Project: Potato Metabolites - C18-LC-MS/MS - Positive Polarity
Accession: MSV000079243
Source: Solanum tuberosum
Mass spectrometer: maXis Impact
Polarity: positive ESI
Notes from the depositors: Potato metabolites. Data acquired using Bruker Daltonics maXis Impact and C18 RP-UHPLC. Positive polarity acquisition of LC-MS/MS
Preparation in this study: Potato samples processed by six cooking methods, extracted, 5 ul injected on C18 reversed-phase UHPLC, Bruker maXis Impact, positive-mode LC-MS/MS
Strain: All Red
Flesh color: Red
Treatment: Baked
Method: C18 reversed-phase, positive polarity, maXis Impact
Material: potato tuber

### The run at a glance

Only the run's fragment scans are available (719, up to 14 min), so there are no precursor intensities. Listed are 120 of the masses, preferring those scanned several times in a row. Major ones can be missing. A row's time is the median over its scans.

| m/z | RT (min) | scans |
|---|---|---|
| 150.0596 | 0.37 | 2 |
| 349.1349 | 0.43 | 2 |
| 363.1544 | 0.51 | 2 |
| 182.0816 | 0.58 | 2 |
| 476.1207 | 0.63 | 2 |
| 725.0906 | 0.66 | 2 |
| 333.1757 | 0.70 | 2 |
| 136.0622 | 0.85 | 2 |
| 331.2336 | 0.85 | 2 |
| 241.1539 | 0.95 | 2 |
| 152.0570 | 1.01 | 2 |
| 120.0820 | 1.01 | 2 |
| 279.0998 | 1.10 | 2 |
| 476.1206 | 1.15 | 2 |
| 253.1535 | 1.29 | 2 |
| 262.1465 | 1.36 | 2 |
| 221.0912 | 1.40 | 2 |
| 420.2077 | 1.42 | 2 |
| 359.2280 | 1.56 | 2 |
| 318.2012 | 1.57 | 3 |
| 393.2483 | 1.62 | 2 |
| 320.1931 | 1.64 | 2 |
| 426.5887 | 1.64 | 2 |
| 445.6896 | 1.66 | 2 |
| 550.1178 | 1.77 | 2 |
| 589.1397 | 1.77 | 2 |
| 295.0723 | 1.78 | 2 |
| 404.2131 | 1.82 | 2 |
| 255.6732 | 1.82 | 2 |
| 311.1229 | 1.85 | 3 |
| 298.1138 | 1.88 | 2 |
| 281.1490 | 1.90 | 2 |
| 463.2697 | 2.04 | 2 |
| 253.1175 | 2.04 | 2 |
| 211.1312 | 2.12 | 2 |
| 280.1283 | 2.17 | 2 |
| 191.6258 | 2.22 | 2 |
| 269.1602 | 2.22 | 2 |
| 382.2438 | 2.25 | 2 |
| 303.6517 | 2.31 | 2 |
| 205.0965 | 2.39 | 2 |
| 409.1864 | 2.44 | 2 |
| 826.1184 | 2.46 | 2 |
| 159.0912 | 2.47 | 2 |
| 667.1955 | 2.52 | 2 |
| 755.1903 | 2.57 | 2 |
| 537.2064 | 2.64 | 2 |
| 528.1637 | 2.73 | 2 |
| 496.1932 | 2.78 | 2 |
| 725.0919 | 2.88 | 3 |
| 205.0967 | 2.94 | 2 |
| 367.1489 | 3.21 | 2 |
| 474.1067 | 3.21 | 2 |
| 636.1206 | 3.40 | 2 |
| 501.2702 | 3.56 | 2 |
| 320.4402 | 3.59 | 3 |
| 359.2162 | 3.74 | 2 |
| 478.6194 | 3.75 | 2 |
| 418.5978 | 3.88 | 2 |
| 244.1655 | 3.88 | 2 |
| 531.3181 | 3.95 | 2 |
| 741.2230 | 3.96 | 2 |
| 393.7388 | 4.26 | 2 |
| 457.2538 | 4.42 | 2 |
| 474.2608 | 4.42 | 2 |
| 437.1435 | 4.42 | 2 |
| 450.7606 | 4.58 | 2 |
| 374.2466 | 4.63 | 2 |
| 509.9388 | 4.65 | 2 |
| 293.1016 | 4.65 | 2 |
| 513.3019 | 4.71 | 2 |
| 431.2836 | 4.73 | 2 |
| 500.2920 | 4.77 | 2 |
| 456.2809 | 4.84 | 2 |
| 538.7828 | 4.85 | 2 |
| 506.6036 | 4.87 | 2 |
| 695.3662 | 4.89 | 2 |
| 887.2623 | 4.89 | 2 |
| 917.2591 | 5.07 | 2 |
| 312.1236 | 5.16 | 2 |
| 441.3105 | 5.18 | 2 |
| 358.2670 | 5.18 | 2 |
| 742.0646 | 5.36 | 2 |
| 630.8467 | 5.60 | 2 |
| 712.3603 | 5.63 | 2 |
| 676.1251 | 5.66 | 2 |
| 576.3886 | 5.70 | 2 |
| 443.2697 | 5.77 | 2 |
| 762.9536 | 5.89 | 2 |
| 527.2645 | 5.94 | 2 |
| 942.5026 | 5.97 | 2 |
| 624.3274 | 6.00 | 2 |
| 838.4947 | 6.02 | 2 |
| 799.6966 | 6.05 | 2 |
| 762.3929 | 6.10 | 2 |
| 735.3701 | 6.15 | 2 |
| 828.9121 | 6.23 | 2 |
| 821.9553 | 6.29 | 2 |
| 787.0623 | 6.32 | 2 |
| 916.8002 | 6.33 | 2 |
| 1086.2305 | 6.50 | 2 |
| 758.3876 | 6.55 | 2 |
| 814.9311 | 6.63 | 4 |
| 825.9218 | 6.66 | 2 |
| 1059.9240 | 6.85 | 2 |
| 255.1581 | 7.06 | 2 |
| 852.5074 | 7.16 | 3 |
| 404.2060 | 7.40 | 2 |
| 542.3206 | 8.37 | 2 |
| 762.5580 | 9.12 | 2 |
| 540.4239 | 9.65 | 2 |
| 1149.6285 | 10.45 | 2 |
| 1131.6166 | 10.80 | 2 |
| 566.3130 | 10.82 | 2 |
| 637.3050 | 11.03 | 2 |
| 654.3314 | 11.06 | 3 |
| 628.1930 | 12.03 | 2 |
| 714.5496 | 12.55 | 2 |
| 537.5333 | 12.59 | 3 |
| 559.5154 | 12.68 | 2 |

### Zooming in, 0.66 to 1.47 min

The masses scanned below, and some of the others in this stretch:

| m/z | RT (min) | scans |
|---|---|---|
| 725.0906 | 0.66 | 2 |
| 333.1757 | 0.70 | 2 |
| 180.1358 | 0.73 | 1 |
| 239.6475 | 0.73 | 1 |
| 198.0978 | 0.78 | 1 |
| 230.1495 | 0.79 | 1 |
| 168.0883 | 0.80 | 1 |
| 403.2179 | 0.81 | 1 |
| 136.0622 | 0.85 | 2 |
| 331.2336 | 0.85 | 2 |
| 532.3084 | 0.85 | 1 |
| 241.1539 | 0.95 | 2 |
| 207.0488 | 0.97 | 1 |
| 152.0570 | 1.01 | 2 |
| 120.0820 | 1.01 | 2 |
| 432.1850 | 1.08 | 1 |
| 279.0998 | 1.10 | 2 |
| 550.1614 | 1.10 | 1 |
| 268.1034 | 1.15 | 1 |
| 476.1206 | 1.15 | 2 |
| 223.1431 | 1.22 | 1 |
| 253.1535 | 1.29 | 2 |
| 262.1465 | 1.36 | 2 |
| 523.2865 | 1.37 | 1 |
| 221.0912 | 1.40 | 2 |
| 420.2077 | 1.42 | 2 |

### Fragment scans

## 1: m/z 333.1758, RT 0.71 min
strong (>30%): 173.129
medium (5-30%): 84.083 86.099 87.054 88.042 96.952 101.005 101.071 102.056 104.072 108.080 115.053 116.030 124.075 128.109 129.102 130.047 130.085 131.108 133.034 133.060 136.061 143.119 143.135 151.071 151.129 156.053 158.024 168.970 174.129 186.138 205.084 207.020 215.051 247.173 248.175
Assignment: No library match. Formula: undetermined. By mass alone: 108.080 C7H10N+, 102.056 C4H8NO2+, 101.071 C4H9N2O+.

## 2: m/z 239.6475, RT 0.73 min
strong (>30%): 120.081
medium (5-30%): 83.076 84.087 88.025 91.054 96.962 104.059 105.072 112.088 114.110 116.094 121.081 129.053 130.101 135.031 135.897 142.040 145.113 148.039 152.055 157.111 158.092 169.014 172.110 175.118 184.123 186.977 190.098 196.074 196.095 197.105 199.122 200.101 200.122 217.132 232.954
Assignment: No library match. Formula: undetermined.

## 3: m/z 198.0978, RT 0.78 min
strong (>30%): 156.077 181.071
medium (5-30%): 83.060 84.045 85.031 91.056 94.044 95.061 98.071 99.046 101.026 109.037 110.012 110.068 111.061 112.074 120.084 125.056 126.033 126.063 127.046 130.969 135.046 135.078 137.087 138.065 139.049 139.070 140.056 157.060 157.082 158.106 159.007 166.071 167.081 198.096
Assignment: Ion C7H12N5O2+, likely [M+H]+ of C7H11N5O2; structure open. This scan alone may not settle the call. (p = 0.79).
Assigned peaks:
83.060 C4H7N2+
84.045 C4H6NO+
95.061 C5H7N2+
98.071 C4H8N3+
138.065 C6H8N3O+
139.049 C6H7N2O2+
156.077 C6H10N3O2+
Candidates for C7H11N5O2 [M+H]+, with the chance of each:
0.28 Cn1c(CO)cnc(NC(=N)N)c1=O
0.72 something else

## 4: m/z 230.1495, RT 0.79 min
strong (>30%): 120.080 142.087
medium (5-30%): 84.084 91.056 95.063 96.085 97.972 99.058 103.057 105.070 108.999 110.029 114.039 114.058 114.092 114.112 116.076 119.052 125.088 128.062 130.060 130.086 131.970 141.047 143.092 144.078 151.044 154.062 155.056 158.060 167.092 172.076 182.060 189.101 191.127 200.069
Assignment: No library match. Formula: undetermined. By mass alone: 142.087 C7H12NO2+, 114.092 C6H12NO+.

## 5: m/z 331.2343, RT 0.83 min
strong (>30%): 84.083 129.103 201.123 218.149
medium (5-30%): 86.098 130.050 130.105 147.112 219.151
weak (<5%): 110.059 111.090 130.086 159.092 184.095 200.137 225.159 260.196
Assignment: [M+H]+ of C15H30N4O4; a weak lead is Lys-Leu-Ala, CC(C)CC(NC(=O)C(N)CCCCN)C(=O)NC(C)C(=O)O or something close to it. (p = 0.51).
Assigned peaks:
130.050 C5H8NO3+
130.086 C6H12NO2+
147.112 C6H15N2O2+
159.092 C10H11N2+
201.123 C9H17N2O3+
218.149 C9H20N3O3+

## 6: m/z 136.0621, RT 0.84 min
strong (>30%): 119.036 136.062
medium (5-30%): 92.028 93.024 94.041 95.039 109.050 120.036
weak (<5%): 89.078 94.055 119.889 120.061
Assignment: Composition C5H6N5+; not identified further. (p = 0.96). Class: Imidazopyrimidines. This scan alone may not settle the call.
Assigned peaks:
94.041 C4H4N3+
119.036 C5H3N4+
136.062 precursor

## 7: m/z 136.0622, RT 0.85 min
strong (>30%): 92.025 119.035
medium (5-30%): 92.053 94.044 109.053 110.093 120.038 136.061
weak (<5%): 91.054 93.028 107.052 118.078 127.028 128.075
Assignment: Composition C5H6N5+; not identified further. (p = 0.93). Class: Imidazopyrimidines. This scan alone may not settle the call.
Assigned peaks:
92.025 C4H2N3+
119.035 C5H3N4+
136.061 precursor

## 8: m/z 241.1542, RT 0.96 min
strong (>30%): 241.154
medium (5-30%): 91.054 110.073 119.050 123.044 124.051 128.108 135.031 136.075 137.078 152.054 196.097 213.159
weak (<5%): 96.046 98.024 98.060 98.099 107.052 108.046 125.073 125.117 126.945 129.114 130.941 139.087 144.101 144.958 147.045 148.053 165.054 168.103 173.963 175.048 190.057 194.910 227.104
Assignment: Ion formula probably C12H21N2O3+.

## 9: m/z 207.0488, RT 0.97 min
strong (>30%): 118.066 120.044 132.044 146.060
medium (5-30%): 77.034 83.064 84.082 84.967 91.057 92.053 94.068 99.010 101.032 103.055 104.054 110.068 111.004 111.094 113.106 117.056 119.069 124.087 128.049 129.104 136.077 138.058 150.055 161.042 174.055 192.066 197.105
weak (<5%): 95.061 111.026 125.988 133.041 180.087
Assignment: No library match. Formula: undetermined. By mass alone: 103.055 C8H7+.

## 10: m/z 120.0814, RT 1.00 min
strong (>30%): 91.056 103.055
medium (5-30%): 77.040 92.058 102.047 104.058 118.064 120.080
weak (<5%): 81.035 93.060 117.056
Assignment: Ion formula probably C8H10N+. This scan alone may not settle the call.

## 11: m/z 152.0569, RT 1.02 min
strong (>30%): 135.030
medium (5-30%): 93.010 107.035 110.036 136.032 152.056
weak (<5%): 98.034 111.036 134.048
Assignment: Composition C5H6N5O+; not identified further. This scan alone may not settle the call. (p = 0.94).
Assigned peaks:
107.035 C4H3N4+
135.030 C5H3N4O+
152.056 precursor

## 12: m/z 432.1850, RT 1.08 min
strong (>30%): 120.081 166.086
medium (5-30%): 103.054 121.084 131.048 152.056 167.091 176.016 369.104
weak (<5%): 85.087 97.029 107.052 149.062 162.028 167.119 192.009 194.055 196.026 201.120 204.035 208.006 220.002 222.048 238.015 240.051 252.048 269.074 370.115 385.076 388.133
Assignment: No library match. Formula: undetermined. By mass alone: 103.054 C8H7+.

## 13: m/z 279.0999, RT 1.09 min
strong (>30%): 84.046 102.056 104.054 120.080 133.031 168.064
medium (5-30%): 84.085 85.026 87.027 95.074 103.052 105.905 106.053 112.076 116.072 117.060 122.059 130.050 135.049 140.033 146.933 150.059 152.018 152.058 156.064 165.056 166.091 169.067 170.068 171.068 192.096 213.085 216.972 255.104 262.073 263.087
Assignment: [M+H]+ of C10H18N2O5S; best candidate, uncertain: gamma-Glutamylmethionine, CSCCC(NC(=O)CCC(N)C(=O)O)C(=O)O.

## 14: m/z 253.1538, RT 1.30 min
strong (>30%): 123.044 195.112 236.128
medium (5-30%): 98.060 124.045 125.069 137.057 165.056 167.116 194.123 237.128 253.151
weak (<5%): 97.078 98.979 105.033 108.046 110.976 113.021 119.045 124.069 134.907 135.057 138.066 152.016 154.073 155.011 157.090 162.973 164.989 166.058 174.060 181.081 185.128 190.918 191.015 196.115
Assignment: Ion formula probably C13H21N2O3+. (p = 0.80).
Assigned peaks:
98.060 C5H8NO+
105.033 C7H5O+
123.044 C7H7O2+
165.056 C9H9O3+
195.112 C10H15N2O2+
236.128 C13H18NO3+
Candidates for C13H20N2O3 [M+H]+, with the chance of each:
0.11 N-(4-aminobutyl)-3-(3,4-dihydroxyphenyl)propanimidic acid, NCCCCNC(=O)CCc1ccc(O)c(O)c1
0.89 something else

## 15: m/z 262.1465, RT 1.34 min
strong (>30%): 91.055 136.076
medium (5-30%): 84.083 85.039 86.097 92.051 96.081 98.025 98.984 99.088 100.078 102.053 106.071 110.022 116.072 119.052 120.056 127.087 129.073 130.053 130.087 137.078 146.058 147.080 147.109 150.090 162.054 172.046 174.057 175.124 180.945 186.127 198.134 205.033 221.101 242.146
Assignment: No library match. Formula candidates: C12H24NO3S+ 0.28. By mass alone: 130.087 C6H12NO2+, 96.081 C6H10N+, 91.055 C7H7+.

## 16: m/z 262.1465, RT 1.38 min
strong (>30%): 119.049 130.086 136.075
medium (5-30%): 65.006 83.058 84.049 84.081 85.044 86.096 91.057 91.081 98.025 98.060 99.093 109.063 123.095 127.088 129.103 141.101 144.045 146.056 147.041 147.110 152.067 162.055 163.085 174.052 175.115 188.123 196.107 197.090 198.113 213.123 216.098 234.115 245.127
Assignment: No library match. Formula candidates: C12H24NO3S+ 0.44. By mass alone: 86.096 C5H12N+, 84.081 C5H10N+.

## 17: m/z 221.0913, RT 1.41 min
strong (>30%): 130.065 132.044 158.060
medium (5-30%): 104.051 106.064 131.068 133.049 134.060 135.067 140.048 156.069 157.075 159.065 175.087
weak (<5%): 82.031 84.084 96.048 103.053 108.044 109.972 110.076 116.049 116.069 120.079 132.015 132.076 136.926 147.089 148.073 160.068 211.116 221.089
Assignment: [M+H]+ of C11H12N2O3; best candidate, uncertain: Oxindolylalanine, NC(CC1C(=O)Nc2ccccc21)C(=O)O. (p = 0.53).
Assigned peaks:
106.064 C7H8N+
108.044 C6H6NO+
116.049 C8H6N+
130.065 C9H8N+
132.044 C8H6NO+
134.060 C8H8NO+
158.060 C10H8NO+
175.087 C10H11N2O+
Candidates for C11H12N2O3 [M+H]+, with the chance of each:
0.53 Oxindolylalanine, NC(CC1C(=O)Nc2ccccc21)C(=O)O
0.03 2-amino-3-(3-hydroxyindol-3-yl)propanoic acid, NC(CC1(O)C=Nc2ccccc21)C(=O)O
0.03 NC1CC2(O)C(O)c3ccccc3N2C1=O (in silico)
0.41 something else

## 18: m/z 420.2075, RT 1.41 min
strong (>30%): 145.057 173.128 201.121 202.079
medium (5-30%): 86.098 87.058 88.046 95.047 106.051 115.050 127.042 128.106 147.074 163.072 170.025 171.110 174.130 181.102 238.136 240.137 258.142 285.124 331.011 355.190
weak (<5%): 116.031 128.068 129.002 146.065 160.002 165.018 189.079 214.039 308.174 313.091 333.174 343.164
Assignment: Ion formula probably C16H30N5O8+. (p = 0.53).
Assigned peaks:
106.051 C3H8NO3+
115.050 C4H7N2O2+
128.106 C7H14NO+
163.072 C5H11N2O4+
165.018 C8H5O4+
173.128 C8H17N2O2+

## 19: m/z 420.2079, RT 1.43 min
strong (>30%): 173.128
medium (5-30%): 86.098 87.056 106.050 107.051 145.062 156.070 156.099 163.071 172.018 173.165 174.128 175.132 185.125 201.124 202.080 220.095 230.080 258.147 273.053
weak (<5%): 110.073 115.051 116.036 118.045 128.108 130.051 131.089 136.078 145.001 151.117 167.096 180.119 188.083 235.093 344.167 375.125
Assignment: Ion formula probably C16H30N5O8+. (p = 0.53).
Assigned peaks:
87.056 C3H7N2O+
106.050 C3H8NO3+
115.051 C4H7N2O2+
145.062 C8H7N3+•
163.071 C5H11N2O4+
173.128 C8H17N2O2+
173.165 C9H21N2O+
201.124 C9H17N2O3+
235.093 C8H15N2O6+

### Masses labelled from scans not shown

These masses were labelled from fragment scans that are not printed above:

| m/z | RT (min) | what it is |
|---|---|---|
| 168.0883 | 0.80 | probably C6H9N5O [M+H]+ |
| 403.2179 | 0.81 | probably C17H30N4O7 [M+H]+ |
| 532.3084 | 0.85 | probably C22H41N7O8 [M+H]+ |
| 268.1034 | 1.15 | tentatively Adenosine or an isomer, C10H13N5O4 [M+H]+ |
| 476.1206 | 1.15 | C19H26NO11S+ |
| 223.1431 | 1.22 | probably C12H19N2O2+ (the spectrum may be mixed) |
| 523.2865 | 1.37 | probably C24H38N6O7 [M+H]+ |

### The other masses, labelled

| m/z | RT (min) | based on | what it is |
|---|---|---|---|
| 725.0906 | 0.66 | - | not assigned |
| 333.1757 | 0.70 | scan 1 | not assigned |
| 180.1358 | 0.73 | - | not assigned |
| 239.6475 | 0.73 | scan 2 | not assigned |
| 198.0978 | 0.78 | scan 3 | probably C7H11N5O2 [M+H]+ |
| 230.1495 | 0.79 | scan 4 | not assigned |
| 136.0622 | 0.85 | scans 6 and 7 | probably C5H6N5+ |
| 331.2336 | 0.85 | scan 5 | tentatively Lys-Leu-Ala or an isomer, C15H30N4O4 [M+H]+ |
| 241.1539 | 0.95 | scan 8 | tentatively C12H21N2O3+ |
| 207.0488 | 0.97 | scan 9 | not assigned |
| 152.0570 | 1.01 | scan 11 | probably C5H6N5O+ |
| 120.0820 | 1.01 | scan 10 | tentatively C8H10N+ |
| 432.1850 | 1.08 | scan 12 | not assigned |
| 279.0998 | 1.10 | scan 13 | tentatively gamma-Glutamylmethionine, C10H18N2O5S [M+H]+ |
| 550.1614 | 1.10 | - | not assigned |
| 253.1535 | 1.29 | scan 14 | tentatively C13H21N2O3+ |
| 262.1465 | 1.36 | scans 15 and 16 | not assigned |
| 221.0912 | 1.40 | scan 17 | tentatively Oxindolylalanine, C11H12N2O3 [M+H]+ |
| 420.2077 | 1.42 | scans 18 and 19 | tentatively C16H30N5O8+ |